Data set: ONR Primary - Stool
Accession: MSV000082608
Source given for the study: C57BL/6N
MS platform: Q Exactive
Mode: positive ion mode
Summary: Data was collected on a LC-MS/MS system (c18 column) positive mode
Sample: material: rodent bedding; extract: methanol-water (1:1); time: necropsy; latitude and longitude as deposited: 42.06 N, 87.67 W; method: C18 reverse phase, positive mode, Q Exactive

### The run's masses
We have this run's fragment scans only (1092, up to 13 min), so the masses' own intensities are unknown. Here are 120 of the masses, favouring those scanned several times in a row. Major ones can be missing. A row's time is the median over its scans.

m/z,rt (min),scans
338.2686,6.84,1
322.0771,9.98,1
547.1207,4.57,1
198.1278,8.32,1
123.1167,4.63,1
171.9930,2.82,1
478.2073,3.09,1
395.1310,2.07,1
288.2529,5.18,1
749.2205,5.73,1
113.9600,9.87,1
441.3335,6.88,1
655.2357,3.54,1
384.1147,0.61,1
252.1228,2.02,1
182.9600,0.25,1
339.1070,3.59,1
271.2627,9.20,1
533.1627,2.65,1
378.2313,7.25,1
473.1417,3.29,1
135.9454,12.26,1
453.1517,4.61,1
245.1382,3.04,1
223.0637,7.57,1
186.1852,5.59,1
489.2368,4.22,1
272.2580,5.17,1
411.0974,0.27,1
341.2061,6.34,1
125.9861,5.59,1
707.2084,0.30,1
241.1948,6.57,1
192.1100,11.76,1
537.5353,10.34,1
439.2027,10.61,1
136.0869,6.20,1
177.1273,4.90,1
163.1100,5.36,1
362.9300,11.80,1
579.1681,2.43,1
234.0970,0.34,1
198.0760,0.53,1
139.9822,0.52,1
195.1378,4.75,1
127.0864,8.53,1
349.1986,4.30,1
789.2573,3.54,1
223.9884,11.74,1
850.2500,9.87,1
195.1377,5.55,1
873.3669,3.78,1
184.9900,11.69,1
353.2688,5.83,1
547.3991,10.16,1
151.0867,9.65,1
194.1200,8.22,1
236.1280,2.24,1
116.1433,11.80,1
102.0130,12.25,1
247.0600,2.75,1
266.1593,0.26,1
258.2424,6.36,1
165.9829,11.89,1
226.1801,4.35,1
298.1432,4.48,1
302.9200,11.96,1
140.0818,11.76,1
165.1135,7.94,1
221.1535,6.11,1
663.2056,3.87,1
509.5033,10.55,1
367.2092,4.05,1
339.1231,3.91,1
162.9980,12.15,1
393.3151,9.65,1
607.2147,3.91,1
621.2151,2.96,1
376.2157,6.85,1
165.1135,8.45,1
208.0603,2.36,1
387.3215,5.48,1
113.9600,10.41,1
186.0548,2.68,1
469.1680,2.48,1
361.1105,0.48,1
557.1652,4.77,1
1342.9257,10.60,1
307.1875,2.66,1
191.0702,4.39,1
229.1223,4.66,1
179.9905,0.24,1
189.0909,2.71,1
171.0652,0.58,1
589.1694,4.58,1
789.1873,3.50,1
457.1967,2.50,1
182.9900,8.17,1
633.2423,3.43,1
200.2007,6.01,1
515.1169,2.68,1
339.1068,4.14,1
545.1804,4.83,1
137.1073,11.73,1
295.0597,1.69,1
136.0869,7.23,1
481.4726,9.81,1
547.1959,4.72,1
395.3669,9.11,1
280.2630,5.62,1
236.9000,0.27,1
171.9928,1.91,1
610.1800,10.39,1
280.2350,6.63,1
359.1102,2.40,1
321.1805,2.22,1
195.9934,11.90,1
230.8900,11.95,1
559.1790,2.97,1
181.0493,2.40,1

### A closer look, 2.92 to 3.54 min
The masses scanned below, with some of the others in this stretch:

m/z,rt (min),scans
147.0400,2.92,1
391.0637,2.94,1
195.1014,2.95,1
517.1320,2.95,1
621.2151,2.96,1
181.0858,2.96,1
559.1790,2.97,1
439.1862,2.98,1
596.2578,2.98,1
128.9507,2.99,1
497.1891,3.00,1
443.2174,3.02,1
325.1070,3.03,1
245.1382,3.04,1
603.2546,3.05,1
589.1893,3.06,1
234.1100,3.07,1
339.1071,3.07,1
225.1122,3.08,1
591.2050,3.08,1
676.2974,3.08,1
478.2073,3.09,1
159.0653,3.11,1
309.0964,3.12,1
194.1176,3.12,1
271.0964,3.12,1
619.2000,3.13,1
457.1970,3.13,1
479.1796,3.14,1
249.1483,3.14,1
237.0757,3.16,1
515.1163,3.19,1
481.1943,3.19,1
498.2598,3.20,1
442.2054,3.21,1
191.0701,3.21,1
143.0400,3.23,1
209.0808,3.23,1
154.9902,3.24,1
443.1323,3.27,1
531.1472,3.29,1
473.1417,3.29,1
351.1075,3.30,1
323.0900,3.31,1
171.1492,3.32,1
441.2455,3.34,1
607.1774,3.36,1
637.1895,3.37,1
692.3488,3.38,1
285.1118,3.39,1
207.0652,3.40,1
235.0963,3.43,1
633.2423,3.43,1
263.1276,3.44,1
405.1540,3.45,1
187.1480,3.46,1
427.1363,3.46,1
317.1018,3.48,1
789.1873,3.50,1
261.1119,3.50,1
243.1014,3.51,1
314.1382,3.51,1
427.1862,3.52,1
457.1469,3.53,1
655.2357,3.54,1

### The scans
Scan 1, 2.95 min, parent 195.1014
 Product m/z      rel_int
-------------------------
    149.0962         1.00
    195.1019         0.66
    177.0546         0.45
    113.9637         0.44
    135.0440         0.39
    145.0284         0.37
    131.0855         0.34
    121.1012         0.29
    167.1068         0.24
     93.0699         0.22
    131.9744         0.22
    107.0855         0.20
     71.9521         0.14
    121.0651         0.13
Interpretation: Likely formula C11H14O3 ([M+H]+, ion C11H15O3+).
Peak assignments:
195.1019 C11H15O3+ precursor
167.1068 C10H15O2+ (loss of CO)
149.0962 C10H13O+ (loss of CH2O2)
135.0440 C8H7O2+ (loss of C3H8O)
131.0855 C10H11+ (loss of CH2O2 + H2O)
121.1012 C9H13+ (loss of C2H2O3)
121.0651 C8H9O+ (loss of C3H6O2)
107.0855 C8H11+ (loss of C3H4O3)
93.0699 C7H9+

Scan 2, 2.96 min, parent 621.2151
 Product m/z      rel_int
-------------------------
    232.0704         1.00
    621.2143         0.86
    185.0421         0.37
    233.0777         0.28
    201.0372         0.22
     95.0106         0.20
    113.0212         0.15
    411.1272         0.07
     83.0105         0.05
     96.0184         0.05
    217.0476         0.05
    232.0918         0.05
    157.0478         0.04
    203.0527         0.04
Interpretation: Tentatively COc1cc(C(O)C(COC2OC(CO)C(O)C(O)C2O)Oc2c(OC)cc(C=CCO)cc2OC)cc(OC)c1O or a related isomer (C28H38O14, [M+Na]+).
Peak assignments:
621.2143 C28H38NaO14+ precursor
233.0777 C11H14NaO4+
232.0704 C11H13NaO4+•
217.0476 C10H10NaO4+
203.0527 C6H12NaO6+
201.0372 C6H10NaO6+
185.0421 C6H10NaO5+
157.0478 C5H10NaO4+
113.0212 C3H6NaO3+
95.0106 C3H4NaO2+
83.0105 C2H4NaO2+
Possible structures for C28H38O14 [M+Na]+ (probability):
COc1cc(C(O)C(COC2OC(CO)C(O)C(O)C2O)Oc2c(OC)cc(C=CCO)cc2OC)cc(OC)c1O (12%)
COc1cc(C(O)C(COC2C(O)OC(CO)C(O)C2O)Oc2c(OC)cc(C=CCO)cc2OC)cc(OC)c1O (4%)
COc1cc(C(OC2OC(CO)C(O)C(O)C2O)C(CO)Oc2c(OC)cc(C=CCO)cc2OC)cc(OC)c1O (4%)
other (80%)

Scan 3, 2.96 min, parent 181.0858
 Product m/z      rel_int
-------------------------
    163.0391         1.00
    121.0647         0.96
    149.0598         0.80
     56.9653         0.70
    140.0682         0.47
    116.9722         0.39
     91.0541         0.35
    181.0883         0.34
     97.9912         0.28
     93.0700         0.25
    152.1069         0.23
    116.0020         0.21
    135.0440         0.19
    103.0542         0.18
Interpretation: Composition C10H13O3+; not identified further.

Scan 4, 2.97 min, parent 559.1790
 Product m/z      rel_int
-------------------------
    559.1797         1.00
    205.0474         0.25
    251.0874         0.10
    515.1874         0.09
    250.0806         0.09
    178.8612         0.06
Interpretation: Ion formula probably C26H32NaO12+.
Peak assignments:
559.1797 C26H32NaO12+ precursor
515.1874 C25H32NaO10+ (loss of CO2)
250.0806 C11H15NaO5+•
205.0474 C9H10NaO4+

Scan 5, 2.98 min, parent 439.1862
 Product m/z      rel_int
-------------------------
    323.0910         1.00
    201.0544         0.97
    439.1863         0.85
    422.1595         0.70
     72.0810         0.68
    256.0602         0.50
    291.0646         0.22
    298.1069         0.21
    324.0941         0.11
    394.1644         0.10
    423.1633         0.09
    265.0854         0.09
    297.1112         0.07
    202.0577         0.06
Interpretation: Ion formula probably C24H27N2O6+.
Peak assignments:
439.1863 C24H27N2O6+ precursor
422.1595 C24H24NO6+ (loss of NH3)
394.1644 C23H24NO5+ (loss of CH3NO)
323.0910 C19H15O5+
298.1069 C17H16NO4+
297.1112 C18H17O4+
291.0646 C18H11O4+
265.0854 C17H13O3+
256.0602 C14H10NO4+
201.0544 C12H9O3+
72.0810 C4H10N+

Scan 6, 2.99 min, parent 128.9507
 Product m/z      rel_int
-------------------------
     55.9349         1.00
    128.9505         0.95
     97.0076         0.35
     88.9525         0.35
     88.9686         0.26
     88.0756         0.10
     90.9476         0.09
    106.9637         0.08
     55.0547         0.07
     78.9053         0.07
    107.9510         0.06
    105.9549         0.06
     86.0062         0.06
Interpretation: Reads as inorganic or metal-containing ion.

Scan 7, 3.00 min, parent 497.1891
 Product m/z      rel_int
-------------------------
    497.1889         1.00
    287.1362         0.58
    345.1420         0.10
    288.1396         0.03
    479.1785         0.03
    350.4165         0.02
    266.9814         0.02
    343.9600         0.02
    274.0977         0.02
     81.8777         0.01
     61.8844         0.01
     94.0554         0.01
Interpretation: Tentative formulas, best first: C20H34ClN2O10+, score 0.08. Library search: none.

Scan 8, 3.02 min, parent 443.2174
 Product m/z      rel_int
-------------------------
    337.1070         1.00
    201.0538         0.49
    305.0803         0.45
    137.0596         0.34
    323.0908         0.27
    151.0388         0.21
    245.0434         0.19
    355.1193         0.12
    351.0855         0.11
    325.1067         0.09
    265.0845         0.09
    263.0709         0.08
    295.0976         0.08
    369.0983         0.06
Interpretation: Ion formula probably C24H31N2O6+. Some main peaks are unassigned, so the spectrum may be mixed.

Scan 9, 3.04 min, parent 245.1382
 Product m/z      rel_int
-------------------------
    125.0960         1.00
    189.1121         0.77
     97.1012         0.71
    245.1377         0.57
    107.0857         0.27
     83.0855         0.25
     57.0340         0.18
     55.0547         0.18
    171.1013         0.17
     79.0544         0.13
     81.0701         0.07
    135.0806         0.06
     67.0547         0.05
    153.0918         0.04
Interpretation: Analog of Diethyl 2-methyl-3-oxosuccinate (CCOC(=O)C(=O)C(C)C(=O)OCC); mass difference +42.0470, +C3H6. Ion C12H21O5+, neutral C12H20O5. The scaffold is a hypothesis.
Peak assignments:
245.1377 C12H21O5+ precursor
189.1121 C9H17O4+ (loss of C3H4O)
171.1013 C9H15O3+ (loss of C3H6O2)
153.0918 C9H13O2+ (loss of C3H8O3)
135.0806 C9H11O+
125.0960 C8H13O+
107.0857 C8H11+
97.1012 C7H13+
83.0855 C6H11+
81.0701 C6H9+
79.0544 C6H7+
67.0547 C5H7+
57.0340 C3H5O+
55.0547 C4H7+

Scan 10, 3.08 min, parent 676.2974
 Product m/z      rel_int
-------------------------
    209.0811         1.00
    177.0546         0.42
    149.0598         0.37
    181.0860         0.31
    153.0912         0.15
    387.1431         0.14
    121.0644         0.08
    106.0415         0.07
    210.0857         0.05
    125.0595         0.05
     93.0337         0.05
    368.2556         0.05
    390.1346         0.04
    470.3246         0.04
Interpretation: Likely formula C34H42O13 ([M+NH4]+, ion C34H46NO13+).
Peak assignments:
387.1431 C21H23O7+
209.0811 C11H13O4+
181.0860 C10H13O3+
177.0546 C10H9O3+
153.0912 C9H13O2+
149.0598 C9H9O2+
125.0595 C7H9O2+
121.0644 C8H9O+
93.0337 C6H5O+

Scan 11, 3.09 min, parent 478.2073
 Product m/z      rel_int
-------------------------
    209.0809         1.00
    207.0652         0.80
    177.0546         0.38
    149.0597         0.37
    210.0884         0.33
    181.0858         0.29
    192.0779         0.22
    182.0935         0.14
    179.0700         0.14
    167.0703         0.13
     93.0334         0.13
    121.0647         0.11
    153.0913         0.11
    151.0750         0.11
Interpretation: Ion formula probably C24H32NO9+.
Peak assignments:
210.0884 C11H14O4+•
209.0809 C11H13O4+
207.0652 C11H11O4+
192.0779 C11H12O3+•
182.0935 C10H14O3+•
181.0858 C10H13O3+
179.0700 C10H11O3+
177.0546 C10H9O3+
167.0703 C9H11O3+
153.0913 C9H13O2+
151.0750 C9H11O2+
149.0597 C9H9O2+
121.0647 C8H9O+
93.0334 C6H5O+

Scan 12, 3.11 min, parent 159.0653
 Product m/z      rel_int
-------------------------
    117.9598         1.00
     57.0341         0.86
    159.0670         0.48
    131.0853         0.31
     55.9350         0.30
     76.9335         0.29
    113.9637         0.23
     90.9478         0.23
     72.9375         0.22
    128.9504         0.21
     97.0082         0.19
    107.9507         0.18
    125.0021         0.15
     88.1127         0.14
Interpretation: Ion formula probably C7H11O4+. A better scan would help confirm this.

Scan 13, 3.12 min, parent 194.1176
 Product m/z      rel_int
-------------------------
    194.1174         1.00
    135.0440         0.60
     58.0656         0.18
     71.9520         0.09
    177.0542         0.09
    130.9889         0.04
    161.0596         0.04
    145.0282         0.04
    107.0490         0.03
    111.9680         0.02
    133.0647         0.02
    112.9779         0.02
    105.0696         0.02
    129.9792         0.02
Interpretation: Likely formula C11H16NO2 ([M]+, ion C11H16NO2+). A better scan would help confirm this.
Peak assignments:
194.1174 C11H16NO2+ precursor
135.0440 C8H7O2+ (loss of C3H9N)
107.0490 C7H7O+ (loss of C4H9NO)
58.0656 C3H8N+
Possible structures for C11H16NO2 [M]+ (probability):
(4-carboxyphenyl)methyl-trimethylazanium, C[N+](C)(C)Cc1ccc(C(=O)O)cc1 (43%)
(3-carboxyphenyl)methyl-trimethylazanium, C[N+](C)(C)Cc1cccc(C(=O)O)c1 (3%)
other (54%)

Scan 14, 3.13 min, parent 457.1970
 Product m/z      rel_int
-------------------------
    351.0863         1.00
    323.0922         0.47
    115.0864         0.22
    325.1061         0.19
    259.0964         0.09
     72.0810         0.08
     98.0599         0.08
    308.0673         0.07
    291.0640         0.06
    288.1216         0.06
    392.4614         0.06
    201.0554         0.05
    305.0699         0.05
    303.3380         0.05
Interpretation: Composition C24H29N2O7+; not identified further. A better scan would help confirm this. Some main peaks are unassigned, so the spectrum may be mixed.

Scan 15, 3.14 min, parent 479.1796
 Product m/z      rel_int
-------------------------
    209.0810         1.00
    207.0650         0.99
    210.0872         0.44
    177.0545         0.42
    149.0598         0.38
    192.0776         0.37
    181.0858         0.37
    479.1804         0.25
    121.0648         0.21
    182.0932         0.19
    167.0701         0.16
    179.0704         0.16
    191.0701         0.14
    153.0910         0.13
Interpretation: Fragments with one fitting formula: 121.0648 C8H9O+. Formula: undetermined. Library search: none.

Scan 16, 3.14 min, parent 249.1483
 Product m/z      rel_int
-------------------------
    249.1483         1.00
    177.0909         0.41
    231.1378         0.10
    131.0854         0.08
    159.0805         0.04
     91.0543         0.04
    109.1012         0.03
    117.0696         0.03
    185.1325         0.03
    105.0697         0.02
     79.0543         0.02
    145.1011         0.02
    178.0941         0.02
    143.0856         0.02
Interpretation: Composition C15H21O3+; not identified further.
Peak assignments:
249.1483 C15H21O3+ precursor
231.1378 C15H19O2+ (loss of H2O)
185.1325 C14H17+ (loss of CH2O2 + H2O)
177.0909 C11H13O2+ (loss of C4H8O)
159.0805 C11H11O+ (loss of C4H10O2)
145.1011 C11H13+
143.0856 C11H11+
131.0854 C10H11+
117.0696 C9H9+
109.1012 C8H13+
105.0697 C8H9+
91.0543 C7H7+
79.0543 C6H7+

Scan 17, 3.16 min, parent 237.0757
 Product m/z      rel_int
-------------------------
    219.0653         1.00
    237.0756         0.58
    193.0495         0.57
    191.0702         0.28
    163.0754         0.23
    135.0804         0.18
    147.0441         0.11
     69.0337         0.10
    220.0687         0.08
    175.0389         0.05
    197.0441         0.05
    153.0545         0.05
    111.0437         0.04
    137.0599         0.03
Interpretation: Tentatively Radicinin, CC=Cc1cc2c(c(=O)o1)C(=O)C(O)C(C)O2 (C12H12O5, [M+H]+). Class: Organooxygen compounds.
Peak assignments:
237.0756 C12H13O5+ precursor
219.0653 C12H11O4+ (loss of H2O)
197.0441 C9H9O5+ (loss of C3H4)
193.0495 C10H9O4+ (loss of C2H4O)
191.0702 C11H11O3+ (loss of CH2O2)
175.0389 C10H7O3+ (loss of C2H6O2)
163.0754 C10H11O2+ (loss of C2H2O3)
153.0545 C8H9O3+ (loss of C4H4O2)
147.0441 C9H7O2+ (loss of C3H6O3)
135.0804 C9H11O+
69.0337 C4H5O+
Possible structures for C12H12O5 [M+H]+ (probability):
Radicinin, CC=Cc1cc2c(c(=O)o1)C(=O)C(O)C(C)O2 (65%)
other (35%)

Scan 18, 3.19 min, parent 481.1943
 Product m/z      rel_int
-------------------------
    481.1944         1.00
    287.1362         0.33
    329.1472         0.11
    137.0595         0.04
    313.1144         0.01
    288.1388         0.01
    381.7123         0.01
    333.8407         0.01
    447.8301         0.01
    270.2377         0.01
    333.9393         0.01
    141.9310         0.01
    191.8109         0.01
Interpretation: Tentative formulas, best first: C24H30N2NaO7+, score 0.46. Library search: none.

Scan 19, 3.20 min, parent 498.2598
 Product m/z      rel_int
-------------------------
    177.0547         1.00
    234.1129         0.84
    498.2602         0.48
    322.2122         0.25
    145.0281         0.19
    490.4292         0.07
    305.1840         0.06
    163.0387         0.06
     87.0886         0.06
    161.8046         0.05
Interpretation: Neutral formula C27H35N3O6 ([M+H]+); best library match Di-feruloyl-spermidine, SMILES Oc1ccc(C=CC(=O)NCCCNCCCCNC(=O)C=Cc2ccc(O)c(OC)c2)cc1OC. Belongs to Benzenoids / Phenols.
Peak assignments:
498.2602 C27H36N3O6+ precursor
322.2122 C17H28N3O3+
234.1129 C13H16NO3+ (piece *CCCNC(=O)C=Cc1ccc(O)c(OC)c1)
177.0547 C10H9O3+ feruloyl acylium
145.0281 C9H5O2+

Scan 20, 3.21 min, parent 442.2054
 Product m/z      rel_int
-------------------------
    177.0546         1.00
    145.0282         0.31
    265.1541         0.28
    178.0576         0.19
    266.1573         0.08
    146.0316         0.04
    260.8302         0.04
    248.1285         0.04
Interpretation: [M+H]+ of C24H28N2O6, probably Diferuloyl putrescine, COc1cc(C=CC(=O)NCCCCNC(=O)C=Cc2ccc(O)c(OC)c2)ccc1O. The selected precursor is its M+1 isotope peak.

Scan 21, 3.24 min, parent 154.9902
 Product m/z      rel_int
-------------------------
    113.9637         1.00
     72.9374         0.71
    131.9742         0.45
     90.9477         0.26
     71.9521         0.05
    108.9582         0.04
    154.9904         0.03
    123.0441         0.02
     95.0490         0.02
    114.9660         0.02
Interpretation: Reads as inorganic or metal-containing ion.

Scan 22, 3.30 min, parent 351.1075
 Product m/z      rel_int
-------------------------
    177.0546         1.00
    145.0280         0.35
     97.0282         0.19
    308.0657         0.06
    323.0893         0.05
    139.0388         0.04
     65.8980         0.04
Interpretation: Composition C17H19O8+; not identified further.
Peak assignments:
177.0546 C10H9O3+
145.0280 C9H5O2+
139.0388 C7H7O3+
97.0282 C5H5O2+

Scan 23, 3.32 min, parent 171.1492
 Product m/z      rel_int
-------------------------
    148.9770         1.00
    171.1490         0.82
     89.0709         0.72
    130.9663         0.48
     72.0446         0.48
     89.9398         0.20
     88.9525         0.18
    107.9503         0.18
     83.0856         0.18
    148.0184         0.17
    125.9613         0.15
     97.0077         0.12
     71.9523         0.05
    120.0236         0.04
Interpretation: Ion formula probably C9H19N2O+. Some main peaks are unassigned, so the spectrum may be mixed.

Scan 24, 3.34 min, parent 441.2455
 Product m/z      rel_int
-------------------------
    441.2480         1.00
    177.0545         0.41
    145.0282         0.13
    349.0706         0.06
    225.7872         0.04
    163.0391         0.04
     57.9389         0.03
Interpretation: Ion formula probably C21H38NaO8+. A better scan would help confirm this.
Peak assignments:
441.2480 C21H38NaO8+ precursor
177.0545 C10H9O3+
163.0391 C9H7O3+
145.0282 C9H5O2+

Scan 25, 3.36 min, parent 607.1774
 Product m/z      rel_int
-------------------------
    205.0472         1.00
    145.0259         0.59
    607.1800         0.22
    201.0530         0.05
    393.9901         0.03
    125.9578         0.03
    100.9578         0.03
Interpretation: Tentatively benzoylpaeoniflorin, CC12CC3(O)OC(O1)C1(COC(=O)c4ccccc4)C3CC21OC1OC(COC(=O)c2ccccc2)C(O)C(O)C1O or a related isomer (C30H32O12, [M+Na]+).
Peak assignments:
607.1800 C30H32NaO12+ precursor
205.0472 C9H10NaO4+
201.0530 C10H10NaO3+
145.0259 C7H6NaO2+
Possible structures for C30H32O12 [M+Na]+ (probability):
benzoylpaeoniflorin, CC12CC3(O)OC(O1)C1(COC(=O)c4ccccc4)C3CC21OC1OC(COC(=O)c2ccccc2)C(O)C(O)C1O (22%)
COC1OC2(C)CC(=O)C3CC2(OC2OC(OC(=O)c4ccccc4)C(O)C(O)C2O)C13COC(=O)c1ccccc1 (13%)
COC12CC3(C)OC(O1)C1(COC(=O)c4ccccc4)C2CC31OC1OC(OC(=O)c2ccccc2)C(O)C(O)C1O (10%)
2'-O-Benzoylpaeoniflorin, CC12CC3(O)OC(O1)C1(COC(=O)c4ccccc4)C3CC21OC1OC(CO)C(O)C(O)C1OC(=O)c1ccccc1 (6%)
other (49%)

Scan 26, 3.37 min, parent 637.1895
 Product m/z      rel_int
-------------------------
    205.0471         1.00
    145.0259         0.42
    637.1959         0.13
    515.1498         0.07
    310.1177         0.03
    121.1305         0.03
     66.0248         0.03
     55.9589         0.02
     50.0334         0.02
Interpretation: Likely formula C31H34O13 ([M+Na]+, ion C31H34NaO13+).
Peak assignments:
637.1959 C31H34NaO13+ precursor
205.0471 C9H10NaO4+
145.0259 C7H6NaO2+

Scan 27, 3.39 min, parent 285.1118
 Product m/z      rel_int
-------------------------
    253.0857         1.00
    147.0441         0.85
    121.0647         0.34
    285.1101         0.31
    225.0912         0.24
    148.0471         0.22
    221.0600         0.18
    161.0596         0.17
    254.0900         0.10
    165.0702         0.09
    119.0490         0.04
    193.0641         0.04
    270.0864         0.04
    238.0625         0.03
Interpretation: Composition C17H17O4+; not identified further.
Peak assignments:
285.1101 C17H17O4+ precursor
253.0857 C16H13O3+ (loss of CH4O)
225.0912 C15H13O2+ (loss of C2H4O2)
221.0600 C15H9O2+
193.0641 C14H9O+ (loss of C3H8O3)
165.0702 C13H9+
161.0596 C10H9O2+
147.0441 C9H7O2+
121.0647 C8H9O+
119.0490 C8H7O+
Possible structures for C17H18O5 [M+H-H2O]+ (probability):
guaiacyl chalcone, COc1cc(C=CC(O)c2ccc(O)c(OC)c2)ccc1O (44%)
other (56%)

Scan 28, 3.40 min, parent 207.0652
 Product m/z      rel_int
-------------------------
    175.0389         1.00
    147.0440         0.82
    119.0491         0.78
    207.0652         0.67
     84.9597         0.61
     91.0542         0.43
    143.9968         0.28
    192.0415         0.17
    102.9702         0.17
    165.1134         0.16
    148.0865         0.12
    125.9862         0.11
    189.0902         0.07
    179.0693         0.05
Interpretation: [M+H-H2O]+ of C11H12O5, probably Sinapic acid, COc1cc(C=CC(=O)O)cc(OC)c1O. Class: Cinnamic acids and derivatives.
Peak assignments:
207.0652 C11H11O4+ precursor
192.0415 C10H8O4+•
179.0693 C10H11O3+ (loss of CO)
175.0389 C10H7O3+ (loss of CH4O)
147.0440 C9H7O2+ coumaroyl acylium
119.0491 C8H7O+ (loss of C3H4O3)
91.0542 C7H7+ benzyl/tropylium
Possible structures for C11H12O5 [M+H-H2O]+ (probability):
Sinapic acid, COc1cc(C=CC(=O)O)cc(OC)c1O (84%)
other (16%)

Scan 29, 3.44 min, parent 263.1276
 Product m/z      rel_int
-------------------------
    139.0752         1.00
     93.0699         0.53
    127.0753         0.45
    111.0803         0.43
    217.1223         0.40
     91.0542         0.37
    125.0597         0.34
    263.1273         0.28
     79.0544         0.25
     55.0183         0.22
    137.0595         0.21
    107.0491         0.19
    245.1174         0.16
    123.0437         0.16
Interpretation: Composition C15H19O4+; not identified further.
Peak assignments:
263.1273 C15H19O4+ precursor
245.1174 C15H17O3+ (loss of H2O)
217.1223 C14H17O2+ (loss of CH2O2)
139.0752 C8H11O2+
137.0595 C8H9O2+
127.0753 C7H11O2+
125.0597 C7H9O2+
123.0437 C7H7O2+
111.0803 C7H11O+
107.0491 C7H7O+
93.0699 C7H9+
91.0542 C7H7+
79.0544 C6H7+
55.0183 C3H3O+

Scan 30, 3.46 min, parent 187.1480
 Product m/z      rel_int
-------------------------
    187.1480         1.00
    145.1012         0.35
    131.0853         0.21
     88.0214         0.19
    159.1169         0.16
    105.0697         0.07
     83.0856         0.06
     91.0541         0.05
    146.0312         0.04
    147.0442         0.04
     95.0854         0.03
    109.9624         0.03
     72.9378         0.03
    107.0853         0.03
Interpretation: Composition C14H19+; not identified further.
Peak assignments:
187.1480 C14H19+ precursor
159.1169 C12H15+ (loss of C2H4)
145.1012 C11H13+ (loss of C3H6)
131.0853 C10H11+ (loss of C4H8)
107.0853 C8H11+ (loss of C6H8)
105.0697 C8H9+ (loss of C6H10)
95.0854 C7H11+ (loss of C7H8)
91.0541 C7H7+ (loss of C7H12)
83.0856 C6H11+

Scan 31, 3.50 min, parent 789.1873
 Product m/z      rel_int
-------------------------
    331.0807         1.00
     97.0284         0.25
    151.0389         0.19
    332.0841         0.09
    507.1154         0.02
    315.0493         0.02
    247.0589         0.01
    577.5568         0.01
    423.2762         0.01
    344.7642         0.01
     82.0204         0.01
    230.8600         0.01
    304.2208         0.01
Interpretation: Ion formula probably C36H37O20+.
Peak assignments:
331.0807 C17H15O7+
151.0389 C8H7O3+
97.0284 C5H5O2+

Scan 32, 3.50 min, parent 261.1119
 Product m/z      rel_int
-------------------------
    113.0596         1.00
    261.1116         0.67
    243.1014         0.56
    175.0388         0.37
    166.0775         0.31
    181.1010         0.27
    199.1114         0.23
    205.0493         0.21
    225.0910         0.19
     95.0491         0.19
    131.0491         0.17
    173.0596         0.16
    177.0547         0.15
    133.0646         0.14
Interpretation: Composition C15H17O4+; not identified further.
Peak assignments:
261.1116 C15H17O4+ precursor
243.1014 C15H15O3+ (loss of H2O)
225.0910 C15H13O2+ (loss of 2 H2O)
205.0493 C11H9O4+ (loss of C4H8)
199.1114 C14H15O+ (loss of CH2O3)
181.1010 C14H13+ (loss of CH4O4)
177.0547 C10H9O3+ (loss of C5H8O)
175.0388 C10H7O3+ (loss of C5H10O)
173.0596 C11H9O2+ (loss of C4H8O2)
166.0775 C13H10+•
133.0646 C9H9O+
131.0491 C9H7O+
113.0596 C6H9O2+
95.0491 C6H7O+

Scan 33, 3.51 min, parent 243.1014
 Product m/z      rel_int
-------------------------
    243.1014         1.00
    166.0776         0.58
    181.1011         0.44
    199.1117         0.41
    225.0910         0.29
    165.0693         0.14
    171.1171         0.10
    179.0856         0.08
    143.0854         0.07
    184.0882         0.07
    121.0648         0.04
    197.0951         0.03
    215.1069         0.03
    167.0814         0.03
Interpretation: Composition C15H15O3+; not identified further. Class: Benzene and substituted derivatives.
Peak assignments:
243.1014 C15H15O3+ precursor
225.0910 C15H13O2+ (loss of H2O)
215.1069 C14H15O2+ (loss of CO)
199.1117 C14H15O+ (loss of CO2)
197.0951 C14H13O+ (loss of CH2O2)
184.0882 C13H12O+•
181.1011 C14H13+ (loss of CH2O3)
179.0856 C14H11+ (loss of CH2O2 + H2O)
171.1171 C13H15+ (loss of C2O3)
166.0776 C13H10+•
165.0693 C13H9+ (loss of C2H6O3)
143.0854 C11H11+
121.0648 C8H9O+

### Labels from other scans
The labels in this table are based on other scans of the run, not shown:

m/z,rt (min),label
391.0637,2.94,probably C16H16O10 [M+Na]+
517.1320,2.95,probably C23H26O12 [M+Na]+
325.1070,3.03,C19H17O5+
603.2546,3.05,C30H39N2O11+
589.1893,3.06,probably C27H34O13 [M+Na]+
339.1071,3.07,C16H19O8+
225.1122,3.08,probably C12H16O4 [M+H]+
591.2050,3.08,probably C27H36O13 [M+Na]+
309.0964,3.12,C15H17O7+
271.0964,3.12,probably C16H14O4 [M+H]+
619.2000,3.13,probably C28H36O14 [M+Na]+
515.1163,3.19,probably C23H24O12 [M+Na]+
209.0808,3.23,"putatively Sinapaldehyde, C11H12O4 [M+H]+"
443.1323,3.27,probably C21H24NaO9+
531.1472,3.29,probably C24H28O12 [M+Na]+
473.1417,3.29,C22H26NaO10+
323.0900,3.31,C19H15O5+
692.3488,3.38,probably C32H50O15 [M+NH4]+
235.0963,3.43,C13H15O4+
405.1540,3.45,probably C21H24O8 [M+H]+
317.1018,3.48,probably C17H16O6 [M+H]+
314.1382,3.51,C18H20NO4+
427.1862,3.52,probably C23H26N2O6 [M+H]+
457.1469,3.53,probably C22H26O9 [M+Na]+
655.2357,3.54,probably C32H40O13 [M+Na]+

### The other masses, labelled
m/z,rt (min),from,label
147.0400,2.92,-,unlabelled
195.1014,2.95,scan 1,probably C11H14O3 [M+H]+
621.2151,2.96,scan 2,"tentatively COc1cc(C(O)C(COC2OC(CO)C(O)C(O)C2O)Oc2c(OC)cc(C=CCO)cc2OC)cc(OC)c1O or an isomer, C28H38O14 [M+Na]+"
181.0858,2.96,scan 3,probably C10H13O3+
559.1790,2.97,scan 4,tentatively C26H32NaO12+
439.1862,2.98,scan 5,tentatively C24H27N2O6+
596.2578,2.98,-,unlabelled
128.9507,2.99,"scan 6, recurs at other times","probably an inorganic or metal-containing ion (perhaps background, or a peak's tail)"
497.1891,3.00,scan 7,unlabelled
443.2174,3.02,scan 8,tentatively C24H31N2O6+ (the spectrum may be mixed)
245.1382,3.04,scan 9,C12H21O5+
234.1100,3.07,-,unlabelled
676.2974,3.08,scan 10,probably C34H42O13 [M+NH4]+
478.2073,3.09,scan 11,tentatively C24H32NO9+
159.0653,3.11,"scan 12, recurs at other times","tentatively C7H11O4+ (perhaps background, or a peak's tail)"
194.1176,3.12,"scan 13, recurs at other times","probably C11H16NO2 [M]+ (perhaps background, or a peak's tail)"
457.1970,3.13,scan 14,probably C24H29N2O7+ (the spectrum may be mixed)
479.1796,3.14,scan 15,unlabelled
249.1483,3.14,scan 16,C15H21O3+
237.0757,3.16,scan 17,"tentatively Radicinin, C12H12O5 [M+H]+"
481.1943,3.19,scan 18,unlabelled
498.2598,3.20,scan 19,"putatively Di-feruloyl-spermidine, C27H35N3O6 [M+H]+"
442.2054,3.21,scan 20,perhaps an isotope peak of C24H29N2O6+
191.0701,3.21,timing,probably [M+H-H2O]+ of the molecule that gives 209.0808 (putatively Sinapaldehyde)
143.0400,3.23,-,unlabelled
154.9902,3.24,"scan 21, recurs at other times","probably an inorganic or metal-containing ion (perhaps background, or a peak's tail)"
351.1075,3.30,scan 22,C17H19O8+
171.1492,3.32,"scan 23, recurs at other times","tentatively C9H19N2O+ (the spectrum may be mixed) (perhaps background, or a peak's tail)"
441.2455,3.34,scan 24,tentatively C21H38NaO8+
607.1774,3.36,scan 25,"tentatively benzoylpaeoniflorin or an isomer, C30H32O12 [M+Na]+"
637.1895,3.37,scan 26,probably C31H34O13 [M+Na]+
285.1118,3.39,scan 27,C17H17O4+
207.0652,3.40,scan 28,"likely Sinapic acid, C11H12O5 [M+H-H2O]+"
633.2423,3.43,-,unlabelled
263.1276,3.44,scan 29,C15H19O4+
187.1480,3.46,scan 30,C14H19+
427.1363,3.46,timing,probably [M+Na]+ of the molecule that gives 405.1540 (C21H24O8)
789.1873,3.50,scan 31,tentatively C36H37O20+
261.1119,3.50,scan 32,C15H17O4+
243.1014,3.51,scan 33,C15H15O3+

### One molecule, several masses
- At 3.23 min, 2 masses probably come from one molecule, putatively Sinapaldehyde (C11H12O4): 209.0808 [M+H]+ and 191.0701 [M+H-H2O]+.
- At 3.45 min, 2 masses probably come from one molecule, C21H24O8: 405.1540 [M+H]+ and 427.1363 [M+Na]+.